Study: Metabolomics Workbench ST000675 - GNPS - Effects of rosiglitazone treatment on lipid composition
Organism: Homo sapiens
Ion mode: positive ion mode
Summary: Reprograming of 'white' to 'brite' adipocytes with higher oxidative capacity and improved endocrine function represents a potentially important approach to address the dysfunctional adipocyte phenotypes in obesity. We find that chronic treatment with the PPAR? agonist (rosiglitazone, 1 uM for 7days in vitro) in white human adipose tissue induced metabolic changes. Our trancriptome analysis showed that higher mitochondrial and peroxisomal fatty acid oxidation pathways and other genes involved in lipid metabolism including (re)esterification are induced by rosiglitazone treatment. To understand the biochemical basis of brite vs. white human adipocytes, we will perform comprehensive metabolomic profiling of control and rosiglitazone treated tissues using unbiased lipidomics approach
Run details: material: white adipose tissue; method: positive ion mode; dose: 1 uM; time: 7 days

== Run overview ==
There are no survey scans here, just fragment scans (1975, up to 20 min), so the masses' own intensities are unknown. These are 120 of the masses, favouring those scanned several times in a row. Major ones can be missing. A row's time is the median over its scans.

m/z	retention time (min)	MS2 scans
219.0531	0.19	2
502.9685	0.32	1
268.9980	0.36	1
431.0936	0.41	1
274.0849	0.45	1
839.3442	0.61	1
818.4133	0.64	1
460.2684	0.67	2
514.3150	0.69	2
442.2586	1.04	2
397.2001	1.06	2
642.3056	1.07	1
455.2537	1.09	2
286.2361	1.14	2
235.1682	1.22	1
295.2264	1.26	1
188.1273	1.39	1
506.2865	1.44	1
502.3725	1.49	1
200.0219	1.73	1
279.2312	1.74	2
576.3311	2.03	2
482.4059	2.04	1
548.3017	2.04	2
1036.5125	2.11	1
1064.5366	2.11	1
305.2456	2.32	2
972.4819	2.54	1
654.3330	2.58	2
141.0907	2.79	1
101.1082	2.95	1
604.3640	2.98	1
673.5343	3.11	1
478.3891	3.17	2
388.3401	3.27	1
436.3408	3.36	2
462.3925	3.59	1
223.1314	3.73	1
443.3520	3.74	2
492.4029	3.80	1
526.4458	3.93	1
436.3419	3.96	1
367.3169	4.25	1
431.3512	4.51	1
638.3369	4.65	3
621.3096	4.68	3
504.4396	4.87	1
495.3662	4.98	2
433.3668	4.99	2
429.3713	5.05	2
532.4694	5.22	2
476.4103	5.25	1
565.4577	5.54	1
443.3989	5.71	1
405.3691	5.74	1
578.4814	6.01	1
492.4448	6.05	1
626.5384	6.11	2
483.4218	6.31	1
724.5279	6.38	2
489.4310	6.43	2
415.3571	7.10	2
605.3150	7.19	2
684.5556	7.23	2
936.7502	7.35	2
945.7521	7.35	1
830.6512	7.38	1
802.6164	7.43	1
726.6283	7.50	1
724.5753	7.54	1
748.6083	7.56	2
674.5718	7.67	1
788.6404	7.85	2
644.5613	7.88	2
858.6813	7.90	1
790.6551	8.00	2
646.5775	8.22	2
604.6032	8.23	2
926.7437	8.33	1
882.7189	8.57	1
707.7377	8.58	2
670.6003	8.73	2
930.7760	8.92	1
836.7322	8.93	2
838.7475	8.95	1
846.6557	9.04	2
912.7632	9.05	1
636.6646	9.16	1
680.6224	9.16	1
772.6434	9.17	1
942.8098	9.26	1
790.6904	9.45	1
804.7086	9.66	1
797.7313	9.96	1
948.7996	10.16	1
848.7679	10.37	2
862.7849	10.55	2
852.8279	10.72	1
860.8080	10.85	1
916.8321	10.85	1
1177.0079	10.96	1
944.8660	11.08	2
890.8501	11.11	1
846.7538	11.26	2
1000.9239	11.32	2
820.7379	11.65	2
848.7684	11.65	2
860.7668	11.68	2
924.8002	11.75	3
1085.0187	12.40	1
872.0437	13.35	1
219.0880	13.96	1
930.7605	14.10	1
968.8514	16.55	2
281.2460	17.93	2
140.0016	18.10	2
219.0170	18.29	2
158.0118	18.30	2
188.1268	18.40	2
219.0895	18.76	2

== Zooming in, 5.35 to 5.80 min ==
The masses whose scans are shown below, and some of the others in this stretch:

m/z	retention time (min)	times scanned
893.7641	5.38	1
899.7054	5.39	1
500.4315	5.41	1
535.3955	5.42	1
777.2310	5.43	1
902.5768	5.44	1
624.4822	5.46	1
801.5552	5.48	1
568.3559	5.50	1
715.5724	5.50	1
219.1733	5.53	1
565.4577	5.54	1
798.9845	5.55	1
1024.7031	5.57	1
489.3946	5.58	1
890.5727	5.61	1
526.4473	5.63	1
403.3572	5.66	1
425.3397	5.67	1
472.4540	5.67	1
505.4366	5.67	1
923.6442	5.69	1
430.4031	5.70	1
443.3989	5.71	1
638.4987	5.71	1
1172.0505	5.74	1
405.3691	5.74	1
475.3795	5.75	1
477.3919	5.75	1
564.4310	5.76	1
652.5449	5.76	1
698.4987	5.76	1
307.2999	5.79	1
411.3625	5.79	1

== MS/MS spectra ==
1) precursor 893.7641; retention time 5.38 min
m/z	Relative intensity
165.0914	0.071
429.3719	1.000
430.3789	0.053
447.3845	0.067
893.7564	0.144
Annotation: Composition C58H101O6+; not identified further.
Peaks:
- m/z 893.7564 C58H101O6+ (precursor)
- m/z 447.3845 C29H51O3+
- m/z 429.3719 C29H49O2+
- m/z 165.0914 C10H13O2+

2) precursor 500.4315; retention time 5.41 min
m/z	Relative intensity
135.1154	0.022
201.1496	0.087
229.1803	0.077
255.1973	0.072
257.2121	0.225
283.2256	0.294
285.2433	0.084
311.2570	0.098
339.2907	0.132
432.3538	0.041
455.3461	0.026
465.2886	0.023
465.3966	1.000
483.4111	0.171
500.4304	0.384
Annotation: diacylglycerol; DG 26:1; C29H54O5; [M+NH4]+.
Peaks:
- m/z 500.4304 C29H58NO5+ (precursor)
- m/z 465.3966 C29H53O4+
- m/z 339.2907 C21H39O3+
- m/z 311.2570 C19H35O3+
- m/z 285.2433 C17H33O3+
- m/z 283.2256 C17H31O3+
- m/z 257.2121 C15H29O3+
- m/z 255.1973 C15H27O3+
- m/z 229.1803 C13H25O3+
- m/z 201.1496 C11H21O3+

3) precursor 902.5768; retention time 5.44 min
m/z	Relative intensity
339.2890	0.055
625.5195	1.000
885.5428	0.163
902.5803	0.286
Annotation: Ion C47H85NO13P+, likely [M+NH4]+ of C47H81O13P; structure open. Likely class: Glycerophospholipids.
Peaks:
- m/z 902.5803 C47H85NO13P+ (precursor)
- m/z 885.5428 C47H82O13P+
- m/z 339.2890 C21H39O3+

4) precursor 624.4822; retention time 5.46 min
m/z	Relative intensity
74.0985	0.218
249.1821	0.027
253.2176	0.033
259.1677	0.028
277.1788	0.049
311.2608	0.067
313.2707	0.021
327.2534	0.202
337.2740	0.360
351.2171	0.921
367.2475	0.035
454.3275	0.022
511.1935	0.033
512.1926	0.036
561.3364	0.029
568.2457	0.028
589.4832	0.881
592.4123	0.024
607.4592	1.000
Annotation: Tentative composition C36H66NO7+.
Peaks:
- m/z 607.4592 C36H63O7+
- m/z 351.2171 C20H31O5+
- m/z 337.2740 C21H37O3+
- m/z 327.2534 C19H35O4+
- m/z 277.1788 C17H25O3+

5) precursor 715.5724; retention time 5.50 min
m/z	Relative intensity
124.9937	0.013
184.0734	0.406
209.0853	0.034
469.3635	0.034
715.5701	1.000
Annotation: Probably SM 35:2;O2, C40H79N2O6P, as [M+H]+.
Peaks:
- m/z 715.5701 C40H80N2O6P+ (precursor)
- m/z 184.0734 C5H15NO4P+

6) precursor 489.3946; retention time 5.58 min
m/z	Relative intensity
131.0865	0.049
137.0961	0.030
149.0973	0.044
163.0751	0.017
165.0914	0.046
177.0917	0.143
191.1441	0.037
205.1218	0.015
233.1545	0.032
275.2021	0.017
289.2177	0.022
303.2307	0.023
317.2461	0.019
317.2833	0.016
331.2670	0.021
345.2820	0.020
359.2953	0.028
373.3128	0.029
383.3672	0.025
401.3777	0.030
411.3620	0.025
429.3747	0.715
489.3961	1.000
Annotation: Composition C31H53O4+; not identified further.
Peaks:
- m/z 489.3961 C31H53O4+ (precursor)
- m/z 429.3747 C29H49O2+
- m/z 401.3777 C28H49O+
- m/z 373.3128 C25H41O2+
- m/z 233.1545 C15H21O2+
- m/z 191.1441 C13H19O+
- m/z 177.0917 C11H13O2+
- m/z 165.0914 C10H13O2+
- m/z 149.0973 C10H13O+
- m/z 137.0961 C9H13O+
- m/z 131.0865 C10H11+

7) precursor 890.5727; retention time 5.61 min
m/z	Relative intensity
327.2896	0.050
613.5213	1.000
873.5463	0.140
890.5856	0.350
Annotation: Ion C46H85NO13P+, likely [M+NH4]+ of C46H81O13P; structure open. Likely class: Glycerophospholipids.
Peaks:
- m/z 890.5856 C46H85NO13P+ (precursor)
- m/z 873.5463 C46H82O13P+
- m/z 613.5213 C40H69O4+
- m/z 327.2896 C20H39O3+

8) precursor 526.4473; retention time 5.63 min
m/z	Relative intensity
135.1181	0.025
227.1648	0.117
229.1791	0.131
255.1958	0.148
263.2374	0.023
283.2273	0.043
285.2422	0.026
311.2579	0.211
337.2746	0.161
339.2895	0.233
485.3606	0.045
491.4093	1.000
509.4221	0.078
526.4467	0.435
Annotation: Fragments are those of a diacylglycerol. Mass fits DG 28:2, C31H56O5, as [M+NH4]+.
Peaks:
- m/z 526.4467 C31H60NO5+ (precursor)
- m/z 509.4221 C31H57O5+
- m/z 491.4093 C31H55O4+
- m/z 339.2895 C21H39O3+
- m/z 337.2746 C21H37O3+
- m/z 311.2579 C19H35O3+
- m/z 283.2273 C17H31O3+
- m/z 255.1958 C15H27O3+
- m/z 229.1791 C13H25O3+
- m/z 227.1648 C13H23O3+

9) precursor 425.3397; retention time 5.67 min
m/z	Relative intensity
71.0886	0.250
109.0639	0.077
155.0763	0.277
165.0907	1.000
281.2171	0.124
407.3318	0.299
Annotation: Precursor loses H2O to 407.3318. Ranked ion formulas (unconfirmed): C29H45O2+, score 0.94. Under C29H45O2+: fragment formulas: 407.3318 C29H43O+, 165.0907 C10H13O2+, 109.0639 C7H9O+. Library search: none.

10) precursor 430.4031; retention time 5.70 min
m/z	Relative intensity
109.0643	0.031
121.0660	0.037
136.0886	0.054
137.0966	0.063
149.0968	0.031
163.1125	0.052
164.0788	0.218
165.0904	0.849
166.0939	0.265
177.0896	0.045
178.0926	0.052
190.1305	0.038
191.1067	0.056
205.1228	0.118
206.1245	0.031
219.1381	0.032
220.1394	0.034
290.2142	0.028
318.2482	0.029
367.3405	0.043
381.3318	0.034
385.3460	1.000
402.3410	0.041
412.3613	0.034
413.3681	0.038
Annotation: Tentative composition C29H52NO+.

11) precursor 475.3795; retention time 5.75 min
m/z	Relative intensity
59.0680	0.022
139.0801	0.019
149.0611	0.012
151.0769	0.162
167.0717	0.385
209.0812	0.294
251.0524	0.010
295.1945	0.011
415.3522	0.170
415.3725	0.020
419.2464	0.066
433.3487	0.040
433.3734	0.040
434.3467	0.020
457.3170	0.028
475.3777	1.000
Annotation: Tentatively Cc1c(C)c2c(c(C)c1OC(=O)O)CCC(C)(CCCC(C)CCCC(C)CCCC(C)C)O2 or a related isomer (C30H50O4, [M+H]+). Likely class: Prenol lipids.
Peaks:
- m/z 475.3777 C30H51O4+ (precursor)
- m/z 209.0812 C11H13O4+
- m/z 167.0717 C9H11O3+
- m/z 151.0769 C9H11O2+

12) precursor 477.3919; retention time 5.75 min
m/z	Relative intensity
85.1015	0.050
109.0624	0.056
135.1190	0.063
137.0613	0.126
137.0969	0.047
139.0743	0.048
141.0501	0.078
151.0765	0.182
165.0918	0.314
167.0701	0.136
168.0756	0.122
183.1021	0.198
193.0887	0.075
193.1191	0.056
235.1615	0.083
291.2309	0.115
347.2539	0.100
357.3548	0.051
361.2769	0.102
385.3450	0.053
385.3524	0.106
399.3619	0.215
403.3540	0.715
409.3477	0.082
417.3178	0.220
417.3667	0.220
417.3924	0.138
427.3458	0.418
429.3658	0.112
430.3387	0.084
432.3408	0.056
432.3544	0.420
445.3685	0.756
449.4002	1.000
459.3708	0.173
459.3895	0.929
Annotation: Precursor loses CO to 449.4002, CH4O to 445.3685. Formula: undetermined. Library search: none.

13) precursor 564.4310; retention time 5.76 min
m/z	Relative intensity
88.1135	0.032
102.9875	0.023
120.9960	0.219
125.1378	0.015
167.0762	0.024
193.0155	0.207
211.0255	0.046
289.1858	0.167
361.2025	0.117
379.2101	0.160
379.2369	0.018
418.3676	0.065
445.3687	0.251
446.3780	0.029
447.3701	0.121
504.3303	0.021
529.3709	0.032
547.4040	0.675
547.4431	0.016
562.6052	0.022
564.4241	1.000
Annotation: Precursor loses NH3 to 547.4040. Ranked ion formulas (unconfirmed): C30H62NO6S+, score 0.22. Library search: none.

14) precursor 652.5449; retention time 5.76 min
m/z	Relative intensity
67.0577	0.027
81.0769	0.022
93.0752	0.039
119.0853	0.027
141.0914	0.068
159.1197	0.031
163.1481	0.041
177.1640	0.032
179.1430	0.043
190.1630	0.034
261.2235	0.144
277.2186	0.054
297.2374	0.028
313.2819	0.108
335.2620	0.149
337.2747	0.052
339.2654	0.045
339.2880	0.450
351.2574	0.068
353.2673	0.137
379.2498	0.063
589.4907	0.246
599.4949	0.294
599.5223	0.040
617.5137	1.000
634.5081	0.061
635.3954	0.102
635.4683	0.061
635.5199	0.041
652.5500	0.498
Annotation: Tentative composition C39H74NO6+.
Peaks:
- m/z 652.5500 C39H74NO6+ (precursor)
- m/z 617.5137 C39H69O5+
- m/z 353.2673 C21H37O4+
- m/z 339.2880 C21H39O3+
- m/z 337.2747 C21H37O3+
- m/z 277.2186 C18H29O2+
- m/z 261.2235 C18H29O+
- m/z 179.1430 C12H19O+
- m/z 163.1481 C12H19+
- m/z 141.0914 C8H13O2+

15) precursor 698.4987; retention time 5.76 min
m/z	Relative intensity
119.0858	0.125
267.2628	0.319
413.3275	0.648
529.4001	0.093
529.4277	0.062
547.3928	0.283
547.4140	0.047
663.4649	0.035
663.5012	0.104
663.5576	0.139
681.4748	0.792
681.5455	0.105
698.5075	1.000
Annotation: Precursor loses NH3 to 681.4748. Fragments with one fitting formula: 119.0858 C9H11+. Formula: undetermined. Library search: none.

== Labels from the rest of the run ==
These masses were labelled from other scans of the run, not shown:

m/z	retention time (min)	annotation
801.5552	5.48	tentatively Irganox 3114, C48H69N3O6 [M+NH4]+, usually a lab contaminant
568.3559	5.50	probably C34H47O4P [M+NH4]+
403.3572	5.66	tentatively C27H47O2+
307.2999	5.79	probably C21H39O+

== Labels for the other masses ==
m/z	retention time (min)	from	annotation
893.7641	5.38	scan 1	C58H101O6+
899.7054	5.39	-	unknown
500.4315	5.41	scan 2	DG 26:1, C29H54O5 [M+NH4]+
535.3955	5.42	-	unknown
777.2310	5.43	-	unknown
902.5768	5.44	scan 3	probably C47H81O13P [M+NH4]+
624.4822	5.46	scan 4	tentatively C36H66NO7+
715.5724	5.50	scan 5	likely SM 35:2;O2, C40H79N2O6P [M+H]+
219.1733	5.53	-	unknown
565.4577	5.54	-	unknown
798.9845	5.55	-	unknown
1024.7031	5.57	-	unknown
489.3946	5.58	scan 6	C31H53O4+
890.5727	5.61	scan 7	probably C46H81O13P [M+NH4]+
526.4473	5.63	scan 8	DG 28:2, C31H56O5 [M+NH4]+
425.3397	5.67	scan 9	unknown
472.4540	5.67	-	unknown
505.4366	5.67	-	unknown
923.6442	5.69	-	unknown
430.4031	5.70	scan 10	tentatively C29H52NO+
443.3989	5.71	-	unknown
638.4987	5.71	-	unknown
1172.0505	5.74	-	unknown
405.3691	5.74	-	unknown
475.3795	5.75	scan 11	tentatively Cc1c(C)c2c(c(C)c1OC(=O)O)CCC(C)(CCCC(C)CCCC(C)CCCC(C)C)O2 or an isomer, C30H50O4 [M+H]+
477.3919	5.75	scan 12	unknown
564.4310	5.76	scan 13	unknown
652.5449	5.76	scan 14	tentatively C39H74NO6+
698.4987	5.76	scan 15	unknown
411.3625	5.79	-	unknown